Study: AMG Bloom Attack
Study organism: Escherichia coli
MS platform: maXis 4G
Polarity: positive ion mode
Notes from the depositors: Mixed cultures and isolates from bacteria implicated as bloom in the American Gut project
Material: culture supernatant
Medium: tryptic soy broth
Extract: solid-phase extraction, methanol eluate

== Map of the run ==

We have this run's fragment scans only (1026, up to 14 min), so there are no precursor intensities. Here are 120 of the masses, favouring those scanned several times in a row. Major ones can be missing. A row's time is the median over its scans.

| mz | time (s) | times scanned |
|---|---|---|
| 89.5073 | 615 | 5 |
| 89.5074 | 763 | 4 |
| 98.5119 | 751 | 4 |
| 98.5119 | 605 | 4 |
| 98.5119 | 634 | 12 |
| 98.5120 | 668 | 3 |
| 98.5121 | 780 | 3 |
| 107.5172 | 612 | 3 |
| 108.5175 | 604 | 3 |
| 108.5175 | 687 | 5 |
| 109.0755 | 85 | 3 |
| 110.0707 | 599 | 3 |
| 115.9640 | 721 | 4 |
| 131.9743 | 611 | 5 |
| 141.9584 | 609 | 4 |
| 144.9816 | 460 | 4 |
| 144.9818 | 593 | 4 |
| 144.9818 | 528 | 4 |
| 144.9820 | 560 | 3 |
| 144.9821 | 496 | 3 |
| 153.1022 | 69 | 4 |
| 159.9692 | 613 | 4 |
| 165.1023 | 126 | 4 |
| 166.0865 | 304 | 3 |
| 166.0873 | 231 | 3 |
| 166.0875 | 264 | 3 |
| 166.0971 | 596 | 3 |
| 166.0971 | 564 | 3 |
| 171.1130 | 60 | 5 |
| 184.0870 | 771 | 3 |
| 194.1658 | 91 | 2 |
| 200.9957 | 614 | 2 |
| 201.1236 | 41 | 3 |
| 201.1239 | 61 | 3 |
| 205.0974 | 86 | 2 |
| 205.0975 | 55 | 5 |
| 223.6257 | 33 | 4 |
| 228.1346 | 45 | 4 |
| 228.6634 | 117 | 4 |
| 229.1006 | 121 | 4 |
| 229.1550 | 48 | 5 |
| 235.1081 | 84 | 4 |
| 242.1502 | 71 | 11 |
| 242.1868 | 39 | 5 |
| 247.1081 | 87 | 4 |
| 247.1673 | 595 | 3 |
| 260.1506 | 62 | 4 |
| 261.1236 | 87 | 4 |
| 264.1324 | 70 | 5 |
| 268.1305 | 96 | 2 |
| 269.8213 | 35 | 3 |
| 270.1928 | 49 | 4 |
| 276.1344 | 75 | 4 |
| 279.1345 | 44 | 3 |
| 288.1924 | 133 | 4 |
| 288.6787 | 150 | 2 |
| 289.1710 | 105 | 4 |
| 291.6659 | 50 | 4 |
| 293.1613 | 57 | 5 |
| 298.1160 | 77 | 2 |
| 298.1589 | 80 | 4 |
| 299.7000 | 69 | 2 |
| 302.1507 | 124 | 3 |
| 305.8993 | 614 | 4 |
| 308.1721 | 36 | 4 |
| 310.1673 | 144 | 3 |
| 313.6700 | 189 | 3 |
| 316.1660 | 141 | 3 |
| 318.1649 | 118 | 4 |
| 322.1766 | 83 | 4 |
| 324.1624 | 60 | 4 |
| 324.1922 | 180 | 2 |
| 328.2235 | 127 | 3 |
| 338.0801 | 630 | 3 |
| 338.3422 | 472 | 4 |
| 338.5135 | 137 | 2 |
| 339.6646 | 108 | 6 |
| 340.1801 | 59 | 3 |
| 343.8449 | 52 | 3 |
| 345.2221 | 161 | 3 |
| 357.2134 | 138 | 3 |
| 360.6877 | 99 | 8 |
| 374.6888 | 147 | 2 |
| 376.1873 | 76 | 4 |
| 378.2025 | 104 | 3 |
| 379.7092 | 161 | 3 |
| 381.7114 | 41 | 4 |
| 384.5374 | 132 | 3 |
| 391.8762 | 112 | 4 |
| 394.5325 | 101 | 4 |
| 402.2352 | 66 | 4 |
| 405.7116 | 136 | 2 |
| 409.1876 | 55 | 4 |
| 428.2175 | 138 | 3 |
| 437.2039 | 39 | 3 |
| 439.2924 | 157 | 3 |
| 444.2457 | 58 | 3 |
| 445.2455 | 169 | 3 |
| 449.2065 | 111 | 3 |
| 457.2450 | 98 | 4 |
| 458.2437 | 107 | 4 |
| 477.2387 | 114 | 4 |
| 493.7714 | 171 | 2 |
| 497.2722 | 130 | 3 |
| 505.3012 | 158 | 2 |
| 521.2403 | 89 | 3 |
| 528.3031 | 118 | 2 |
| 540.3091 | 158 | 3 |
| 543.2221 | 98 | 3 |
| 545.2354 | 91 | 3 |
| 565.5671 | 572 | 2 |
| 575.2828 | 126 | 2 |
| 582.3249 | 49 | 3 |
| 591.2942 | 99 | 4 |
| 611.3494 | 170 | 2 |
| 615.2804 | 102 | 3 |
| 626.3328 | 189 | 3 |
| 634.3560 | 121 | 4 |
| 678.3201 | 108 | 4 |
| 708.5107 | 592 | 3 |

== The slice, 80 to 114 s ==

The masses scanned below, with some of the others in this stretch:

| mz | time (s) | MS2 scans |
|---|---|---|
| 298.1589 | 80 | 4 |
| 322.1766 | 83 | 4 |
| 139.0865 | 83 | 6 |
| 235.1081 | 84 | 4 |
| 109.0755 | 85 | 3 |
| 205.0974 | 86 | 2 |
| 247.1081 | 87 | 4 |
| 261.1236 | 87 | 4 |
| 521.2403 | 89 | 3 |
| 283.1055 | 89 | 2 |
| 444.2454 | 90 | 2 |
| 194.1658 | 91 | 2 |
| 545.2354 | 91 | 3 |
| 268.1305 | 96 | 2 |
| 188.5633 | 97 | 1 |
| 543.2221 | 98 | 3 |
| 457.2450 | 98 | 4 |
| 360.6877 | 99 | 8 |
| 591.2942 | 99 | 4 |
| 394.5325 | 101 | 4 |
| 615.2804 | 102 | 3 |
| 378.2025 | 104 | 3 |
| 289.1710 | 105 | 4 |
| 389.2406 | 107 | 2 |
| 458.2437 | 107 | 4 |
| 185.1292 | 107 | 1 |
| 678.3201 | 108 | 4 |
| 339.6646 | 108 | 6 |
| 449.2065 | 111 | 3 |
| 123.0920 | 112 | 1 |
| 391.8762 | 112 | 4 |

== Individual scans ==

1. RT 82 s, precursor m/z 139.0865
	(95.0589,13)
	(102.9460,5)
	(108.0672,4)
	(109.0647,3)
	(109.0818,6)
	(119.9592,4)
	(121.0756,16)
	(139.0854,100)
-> Ion C7H11N2O+, likely [M+H]+ of C7H10N2O; structure open. (p = 0.93).
Ranked candidates for C7H10N2O [M+H]+:
  3-(2-methyl-1H-imidazol-5-yl)prop-2-en-1-ol, Cc1ncc(C=CCO)[nH]1 (12%)
  2-(pyridin-2-ylamino)ethanol, OCCNc1ccccn1 (5%)
  2-(1-ethenylimidazol-2-yl)ethanol, C=Cn1ccnc1CCO (5%)
  other (78%)
Peak assignments:
  95.0589 = C5H7N2+ (loss of C2H4O)
  121.0756 = C7H9N2+ (loss of H2O)
  139.0854 = C7H11N2O+ precursor

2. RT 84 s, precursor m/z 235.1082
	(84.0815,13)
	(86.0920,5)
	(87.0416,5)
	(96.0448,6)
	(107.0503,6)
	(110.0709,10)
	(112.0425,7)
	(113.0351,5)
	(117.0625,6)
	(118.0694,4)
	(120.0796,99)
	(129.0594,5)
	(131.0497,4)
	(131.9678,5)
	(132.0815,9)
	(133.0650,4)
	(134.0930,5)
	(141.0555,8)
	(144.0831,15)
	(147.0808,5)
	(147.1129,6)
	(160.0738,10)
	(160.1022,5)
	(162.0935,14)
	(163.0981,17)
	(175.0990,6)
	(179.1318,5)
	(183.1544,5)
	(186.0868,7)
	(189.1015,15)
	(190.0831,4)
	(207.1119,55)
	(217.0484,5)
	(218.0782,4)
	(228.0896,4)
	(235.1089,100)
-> Ion formula C12H15N2O3+; adduct and structure open. (p = 0.95).
Peak assignments:
  84.0815 = C5H10N+
  96.0448 = C5H6NO+
  107.0503 = C7H7O+
  113.0351 = C4H5N2O2+
  120.0796 = C8H10N+
  131.0497 = C9H7O+
  132.0815 = C9H10N+
  133.0650 = C9H9O+
  141.0555 = C7H9O3+ (loss of C5H6N2)
  147.0808 = C10H11O+ (loss of C2H4N2O2)
  160.0738 = C10H10NO+ (loss of C2H5NO2)
  189.1015 = C11H13N2O+ (loss of CH2O2)
  207.1119 = C11H15N2O2+ (loss of CO)
  235.1089 = C12H15N2O3+ precursor

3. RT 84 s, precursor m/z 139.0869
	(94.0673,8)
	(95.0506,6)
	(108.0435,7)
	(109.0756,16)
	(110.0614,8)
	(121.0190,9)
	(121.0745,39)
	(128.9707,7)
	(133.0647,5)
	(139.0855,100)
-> Ion C7H11N2O+, likely [M+H]+ of C7H10N2O; structure open. (p = 0.93).
Ranked candidates for C7H10N2O [M+H]+:
  3-(2-methyl-1H-imidazol-5-yl)prop-2-en-1-ol, Cc1ncc(C=CCO)[nH]1 (26%)
  (4-amino-5-methyl-3-pyridinyl)methanol, Cc1cncc(CO)c1N (7%)
  (N-aminoanilino)methanol, NN(CO)c1ccccc1 (5%)
  other (62%)
Peak assignments:
  108.0435 = C6H6NO+ (loss of CH5N)
  109.0756 = C6H9N2+ (loss of CH2O)
  110.0614 = C6H8NO+ (loss of CH3N)
  121.0745 = C7H9N2+ (loss of H2O)
  139.0855 = C7H11N2O+ precursor

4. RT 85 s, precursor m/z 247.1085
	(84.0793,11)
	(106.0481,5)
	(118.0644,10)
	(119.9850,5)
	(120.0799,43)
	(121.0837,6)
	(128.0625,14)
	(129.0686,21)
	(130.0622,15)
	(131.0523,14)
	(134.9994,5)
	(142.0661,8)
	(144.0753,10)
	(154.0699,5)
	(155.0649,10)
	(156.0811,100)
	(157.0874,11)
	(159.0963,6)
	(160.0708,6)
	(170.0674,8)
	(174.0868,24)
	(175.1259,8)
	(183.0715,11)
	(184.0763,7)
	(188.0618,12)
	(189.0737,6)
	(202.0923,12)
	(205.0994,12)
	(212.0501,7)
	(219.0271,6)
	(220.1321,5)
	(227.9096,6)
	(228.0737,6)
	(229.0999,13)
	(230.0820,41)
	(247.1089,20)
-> Ion C13H15N2O3+, likely [M+H]+ of C13H14N2O3; structure open. (p = 0.92).
Ranked candidates for C13H14N2O3 [M+H]+:
  O=C(O)C1Cc2c([nH]c3ccccc23)C(CO)N1 (50%)
  O=C(O)C1Cc2c([nH]c3ccccc23)CN1CO (4%)
  N-Acetyltryptophan, CC(=O)NC(Cc1c[nH]c2ccccc12)C(=O)O (3%)
  other (43%)
Peak assignments:
  84.0793 = C5H10N+
  106.0481 = C3H8NO3+
  118.0644 = C8H8N+
  120.0799 = C8H10N+
  129.0686 = C10H9+
  142.0661 = C10H8N+
  156.0811 = C11H10N+ (loss of C2H5NO3)
  184.0763 = C12H10NO+ (loss of CH5NO2)
  230.0820 = C13H12NO3+ (loss of NH3)
  247.1089 = C13H15N2O3+ precursor

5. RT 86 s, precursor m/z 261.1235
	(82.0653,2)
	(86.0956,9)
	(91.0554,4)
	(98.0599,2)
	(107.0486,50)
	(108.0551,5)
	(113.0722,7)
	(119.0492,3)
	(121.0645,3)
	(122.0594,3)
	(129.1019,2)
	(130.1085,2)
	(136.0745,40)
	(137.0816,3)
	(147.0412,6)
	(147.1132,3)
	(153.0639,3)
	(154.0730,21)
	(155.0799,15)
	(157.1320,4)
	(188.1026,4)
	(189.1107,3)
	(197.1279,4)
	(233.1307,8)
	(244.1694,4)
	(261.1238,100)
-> [M+H]+ of C14H16N2O3. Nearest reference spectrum cyclo(tyrosyl-prolyl), O=C1C(Cc2ccc(O)cc2)N=C(O)C2CCCN12; the fit is partial, so an isomer is as likely.
Peak assignments:
  91.0554 = C7H7+
  98.0599 = C5H8NO+
  107.0486 = C7H7O+
  113.0722 = C5H9N2O+
  119.0492 = C8H7O+
  136.0745 = C8H10NO+
  153.0639 = C7H9N2O2+
  155.0799 = C7H11N2O2+
  261.1238 = C14H17N2O3+ precursor

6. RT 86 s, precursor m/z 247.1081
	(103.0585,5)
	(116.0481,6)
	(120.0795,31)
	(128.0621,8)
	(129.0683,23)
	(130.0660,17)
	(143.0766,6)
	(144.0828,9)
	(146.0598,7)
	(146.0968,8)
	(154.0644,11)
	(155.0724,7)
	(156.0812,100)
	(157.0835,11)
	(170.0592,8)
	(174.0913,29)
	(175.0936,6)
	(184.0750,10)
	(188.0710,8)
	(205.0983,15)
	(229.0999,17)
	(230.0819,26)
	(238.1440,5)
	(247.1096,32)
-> Ion C13H15N2O3+, likely [M+H]+ of C13H14N2O3; structure open. (p = 0.94).
Ranked candidates for C13H14N2O3 [M+H]+:
  O=C(O)C1Cc2c([nH]c3ccccc23)C(CO)N1 (50%)
  O=C(O)C1Cc2c([nH]c3ccccc23)CN1CO (4%)
  N-Acetyltryptophan, CC(=O)NC(Cc1c[nH]c2ccccc12)C(=O)O (3%)
  other (43%)
Peak assignments:
  116.0481 = C8H6N+
  120.0795 = C8H10N+
  129.0683 = C10H9+
  130.0660 = C9H8N+
  146.0598 = C9H8NO+
  146.0968 = C10H12N+
  154.0644 = C11H8N+ (loss of C2H7NO3)
  156.0812 = C11H10N+ (loss of C2H5NO3)
  170.0592 = C11H8NO+ (loss of C2H7NO2)
  174.0913 = C11H12NO+ (loss of C2H3NO2)
  184.0750 = C12H10NO+ (loss of CH5NO2)
  188.0710 = C11H10NO2+ (loss of C2H5NO)
  205.0983 = C11H13N2O2+ (loss of C2H2O)
  230.0819 = C13H12NO3+ (loss of NH3)
  247.1096 = C13H15N2O3+ precursor

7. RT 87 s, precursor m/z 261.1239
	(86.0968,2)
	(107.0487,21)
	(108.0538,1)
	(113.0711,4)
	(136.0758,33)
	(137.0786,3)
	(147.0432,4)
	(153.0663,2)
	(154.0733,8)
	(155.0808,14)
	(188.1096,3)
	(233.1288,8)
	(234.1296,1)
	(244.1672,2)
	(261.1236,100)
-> [M+H]+ of C14H16N2O3. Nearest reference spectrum cyclo(tyrosyl-prolyl), O=C1C(Cc2ccc(O)cc2)N=C(O)C2CCCN12; the fit is partial, so an isomer is as likely.
Peak assignments:
  107.0487 = C7H7O+
  113.0711 = C5H9N2O+
  136.0758 = C8H10NO+
  147.0432 = C9H7O2+
  153.0663 = C7H9N2O2+
  155.0808 = C7H11N2O2+
  233.1288 = C13H17N2O2+ (loss of CO)
  261.1236 = C14H17N2O3+ precursor

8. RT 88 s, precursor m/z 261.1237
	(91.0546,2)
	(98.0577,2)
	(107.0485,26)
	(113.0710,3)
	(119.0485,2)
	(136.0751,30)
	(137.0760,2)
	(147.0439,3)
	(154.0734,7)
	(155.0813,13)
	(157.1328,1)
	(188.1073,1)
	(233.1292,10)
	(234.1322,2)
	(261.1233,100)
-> [M+H]+ of C14H16N2O3. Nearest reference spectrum cyclo(tyrosyl-prolyl), O=C1C(Cc2ccc(O)cc2)N=C(O)C2CCCN12; the fit is partial, so an isomer is as likely.
Peak assignments:
  91.0546 = C7H7+
  107.0485 = C7H7O+
  113.0710 = C5H9N2O+
  119.0485 = C8H7O+
  136.0751 = C8H10NO+
  147.0439 = C9H7O2+
  155.0813 = C7H11N2O2+
  188.1073 = C12H14NO+ (loss of C2H3NO2)
  233.1292 = C13H17N2O2+ (loss of CO)
  261.1233 = C14H17N2O3+ precursor

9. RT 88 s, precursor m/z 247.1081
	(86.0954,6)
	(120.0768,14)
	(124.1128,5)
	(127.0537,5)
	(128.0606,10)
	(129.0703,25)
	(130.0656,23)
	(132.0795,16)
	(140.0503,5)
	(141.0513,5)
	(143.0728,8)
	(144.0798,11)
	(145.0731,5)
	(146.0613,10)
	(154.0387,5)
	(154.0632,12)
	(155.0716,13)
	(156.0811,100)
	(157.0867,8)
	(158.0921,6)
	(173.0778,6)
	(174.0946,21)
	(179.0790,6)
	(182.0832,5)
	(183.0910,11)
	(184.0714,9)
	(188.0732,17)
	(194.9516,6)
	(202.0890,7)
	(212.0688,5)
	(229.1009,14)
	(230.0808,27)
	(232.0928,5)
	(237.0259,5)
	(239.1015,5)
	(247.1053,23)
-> Ion C13H15N2O3+, likely [M+H]+ of C13H14N2O3; structure open. (p = 0.93).
Ranked candidates for C13H14N2O3 [M+H]+:
  O=C(O)C1Cc2c([nH]c3ccccc23)C(CO)N1 (50%)
  O=C(O)C1Cc2c([nH]c3ccccc23)CN1CO (4%)
  N-Acetyltryptophan, CC(=O)NC(Cc1c[nH]c2ccccc12)C(=O)O (3%)
  other (43%)
Peak assignments:
  127.0537 = C10H7+
  129.0703 = C10H9+
  130.0656 = C9H8N+
  132.0795 = C9H10N+
  140.0503 = C10H6N+
  144.0798 = C10H10N+
  146.0613 = C9H8NO+
  154.0632 = C11H8N+ (loss of C2H7NO3)
  155.0716 = C8H11O3+ (loss of C5H4N2)
  156.0811 = C11H10N+ (loss of C2H5NO3)
  183.0910 = C12H11N2+ (loss of CH2O2 + H2O)
  212.0688 = C13H10NO2+ (loss of H2O + NH3)
  230.0808 = C13H12NO3+ (loss of NH3)
  247.1053 = C13H15N2O3+ precursor

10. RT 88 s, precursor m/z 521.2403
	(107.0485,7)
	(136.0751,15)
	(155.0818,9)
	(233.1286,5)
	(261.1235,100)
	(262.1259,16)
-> Appears at about the same time as scan 5, and together they fit one molecule, C14H16N2O3, as [M+H]+ there and [2M+H]+ here. The ion is then C28H33N4O6+.
Peak assignments:
  107.0485 = C7H7O+
  136.0751 = C8H10NO+
  155.0818 = C7H11N2O2+
  233.1286 = C13H17N2O2+
  261.1235 = C14H17N2O3+

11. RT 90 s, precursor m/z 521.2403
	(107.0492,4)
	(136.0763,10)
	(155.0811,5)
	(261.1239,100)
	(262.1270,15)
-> Comes out with scan 5, and together they fit one molecule, C14H16N2O3, as [M+H]+ there and [2M+H]+ here. That would make the ion C28H33N4O6+.
Peak assignments:
  107.0492 = C7H7O+
  136.0763 = C8H10NO+
  155.0811 = C7H11N2O2+
  261.1239 = C14H17N2O3+

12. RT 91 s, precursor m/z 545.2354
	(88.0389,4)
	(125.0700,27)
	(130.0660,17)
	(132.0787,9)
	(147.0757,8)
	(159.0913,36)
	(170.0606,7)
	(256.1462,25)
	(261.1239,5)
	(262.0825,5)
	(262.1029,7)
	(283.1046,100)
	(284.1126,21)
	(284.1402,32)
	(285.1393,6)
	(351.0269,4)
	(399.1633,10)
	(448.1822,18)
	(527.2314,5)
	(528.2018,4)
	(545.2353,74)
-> Ion C25H33N6O8+, likely [M+H]+ of C25H32N6O8; structure open. (p = 0.97).
Ranked candidates for C25H32N6O8 [M+H]+:
  NC(=O)CCC(NC(=O)C(CC(=O)O)NC(=O)C(Cc1c[nH]c2ccccc12)NC(=O)C1CCCN1)C(=O)O (in silico) (21%)
  other (79%)
Peak assignments:
  88.0389 = C3H6NO2+
  125.0700 = C6H9N2O+
  130.0660 = C9H8N+
  147.0757 = C5H11N2O3+
  159.0913 = C10H11N2+
  170.0606 = C11H8NO+
  256.1462 = C15H18N3O+
  261.1239 = C14H17N2O3+
  262.0825 = C12H12N3O4+
  262.1029 = C9H16N3O6+
  448.1822 = C20H26N5O7+ (loss of C5H7NO)
  545.2353 = C25H33N6O8+ precursor

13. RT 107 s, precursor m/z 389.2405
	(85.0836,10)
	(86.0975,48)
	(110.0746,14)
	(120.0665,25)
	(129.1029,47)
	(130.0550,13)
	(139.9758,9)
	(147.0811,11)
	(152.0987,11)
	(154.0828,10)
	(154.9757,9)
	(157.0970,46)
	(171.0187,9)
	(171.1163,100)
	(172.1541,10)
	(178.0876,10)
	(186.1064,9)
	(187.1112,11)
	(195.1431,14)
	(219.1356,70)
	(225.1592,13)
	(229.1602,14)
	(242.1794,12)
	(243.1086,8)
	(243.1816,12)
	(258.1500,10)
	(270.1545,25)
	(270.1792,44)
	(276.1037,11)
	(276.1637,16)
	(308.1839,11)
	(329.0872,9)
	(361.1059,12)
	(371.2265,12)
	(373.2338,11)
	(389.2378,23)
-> Ion C17H33N4O6+, likely [M+H]+ of C17H32N4O6; structure open. A better scan would help confirm this. (p = 0.93).
Peak assignments:
  86.0975 = C5H12N+
  120.0665 = C4H10NO3+
  129.1029 = C6H13N2O+
  147.0811 = C10H11O+
  154.0828 = C3H12N3O4+
  157.0970 = C7H13N2O2+
  171.1163 = C13H15+
  178.0876 = C10H12NO2+
  187.1112 = C13H15O+
  195.1431 = C6H19N4O3+
  225.1592 = C12H21N2O2+
  243.1086 = C9H15N4O4+
  243.1816 = C11H23N4O2+
  258.1500 = C16H20NO2+
  270.1792 = C13H24N3O3+
  371.2265 = C17H31N4O5+ (loss of H2O)
  389.2378 = C17H33N4O6+ precursor

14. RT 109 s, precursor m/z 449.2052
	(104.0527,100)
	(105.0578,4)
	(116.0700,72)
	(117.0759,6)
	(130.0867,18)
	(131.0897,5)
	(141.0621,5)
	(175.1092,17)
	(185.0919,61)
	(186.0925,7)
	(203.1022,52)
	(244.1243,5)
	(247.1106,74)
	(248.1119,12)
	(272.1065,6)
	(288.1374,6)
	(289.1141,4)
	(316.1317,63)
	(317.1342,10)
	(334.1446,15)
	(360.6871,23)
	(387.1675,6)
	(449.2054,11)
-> [M+H]+ of C18H32N4O7S; probably CSCCC(NC(=O)C(NC(=O)C(N)C(C)O)C(C)O)C(=O)N1CCCC1C(=O)O or a near isomer. (p = 0.77).
Peak assignments:
  104.0527 = C4H10NS+
  116.0700 = C5H10NO2+
  130.0867 = C6H12NO2+
  185.0919 = C8H13N2O3+
  203.1022 = C8H15N2O4+
  247.1106 = C10H19N2O3S+
  272.1065 = C11H18N3O3S+
  288.1374 = C12H22N3O3S+
  387.1675 = C16H27N4O5S+ (loss of C2H6O2)
  449.2054 = C18H33N4O7S+ precursor

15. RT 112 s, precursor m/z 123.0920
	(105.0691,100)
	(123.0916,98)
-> Best ion formula, uncertain: C7H11N2+.

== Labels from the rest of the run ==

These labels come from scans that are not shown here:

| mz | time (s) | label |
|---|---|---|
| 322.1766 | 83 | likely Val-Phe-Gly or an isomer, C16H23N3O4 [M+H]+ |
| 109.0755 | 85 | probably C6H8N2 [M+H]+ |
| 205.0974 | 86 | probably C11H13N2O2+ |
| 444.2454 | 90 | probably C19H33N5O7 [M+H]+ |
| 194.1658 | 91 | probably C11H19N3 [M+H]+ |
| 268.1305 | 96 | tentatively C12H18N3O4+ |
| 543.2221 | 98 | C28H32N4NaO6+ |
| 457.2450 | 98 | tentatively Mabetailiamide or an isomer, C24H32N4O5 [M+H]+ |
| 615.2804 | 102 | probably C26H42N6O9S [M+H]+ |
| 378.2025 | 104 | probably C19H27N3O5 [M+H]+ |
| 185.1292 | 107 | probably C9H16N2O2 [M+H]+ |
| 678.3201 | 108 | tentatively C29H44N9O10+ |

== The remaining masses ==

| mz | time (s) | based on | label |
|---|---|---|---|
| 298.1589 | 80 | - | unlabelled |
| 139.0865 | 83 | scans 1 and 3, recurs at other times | probably C7H10N2O [M+H]+ (perhaps background, or a peak's tail) |
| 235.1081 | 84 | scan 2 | C12H15N2O3+ |
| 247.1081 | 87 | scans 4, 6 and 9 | probably C13H14N2O3 [M+H]+ |
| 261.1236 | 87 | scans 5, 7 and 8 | tentatively cyclo(tyrosyl-prolyl) or an isomer, C14H16N2O3 [M+H]+ |
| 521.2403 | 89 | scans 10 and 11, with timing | probably [2M+H]+ of the molecule that gives 261.1236 (tentatively cyclo(tyrosyl-prolyl) or an isomer) |
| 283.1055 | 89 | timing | probably [M+Na]+ of the molecule that gives 261.1236 (tentatively cyclo(tyrosyl-prolyl) or an isomer) |
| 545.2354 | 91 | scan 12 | probably C25H32N6O8 [M+H]+ |
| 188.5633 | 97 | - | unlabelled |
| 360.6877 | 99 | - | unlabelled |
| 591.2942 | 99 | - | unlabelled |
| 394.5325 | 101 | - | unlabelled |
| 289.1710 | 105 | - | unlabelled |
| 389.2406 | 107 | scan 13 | probably C17H32N4O6 [M+H]+ |
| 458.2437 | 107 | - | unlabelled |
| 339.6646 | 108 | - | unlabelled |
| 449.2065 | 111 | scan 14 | likely CSCCC(NC(=O)C(NC(=O)C(N)C(C)O)C(C)O)C(=O)N1CCCC1C(=O)O or an isomer, C18H32N4O7S [M+H]+ |
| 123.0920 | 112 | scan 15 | tentatively C7H11N2+ |
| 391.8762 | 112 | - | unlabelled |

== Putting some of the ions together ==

- At 87 s, 3 masses probably come from one molecule, tentatively cyclo(tyrosyl-prolyl) or an isomer (C14H16N2O3): 261.1236 [M+H]+, 283.1055 [M+Na]+ and 521.2403 [2M+H]+.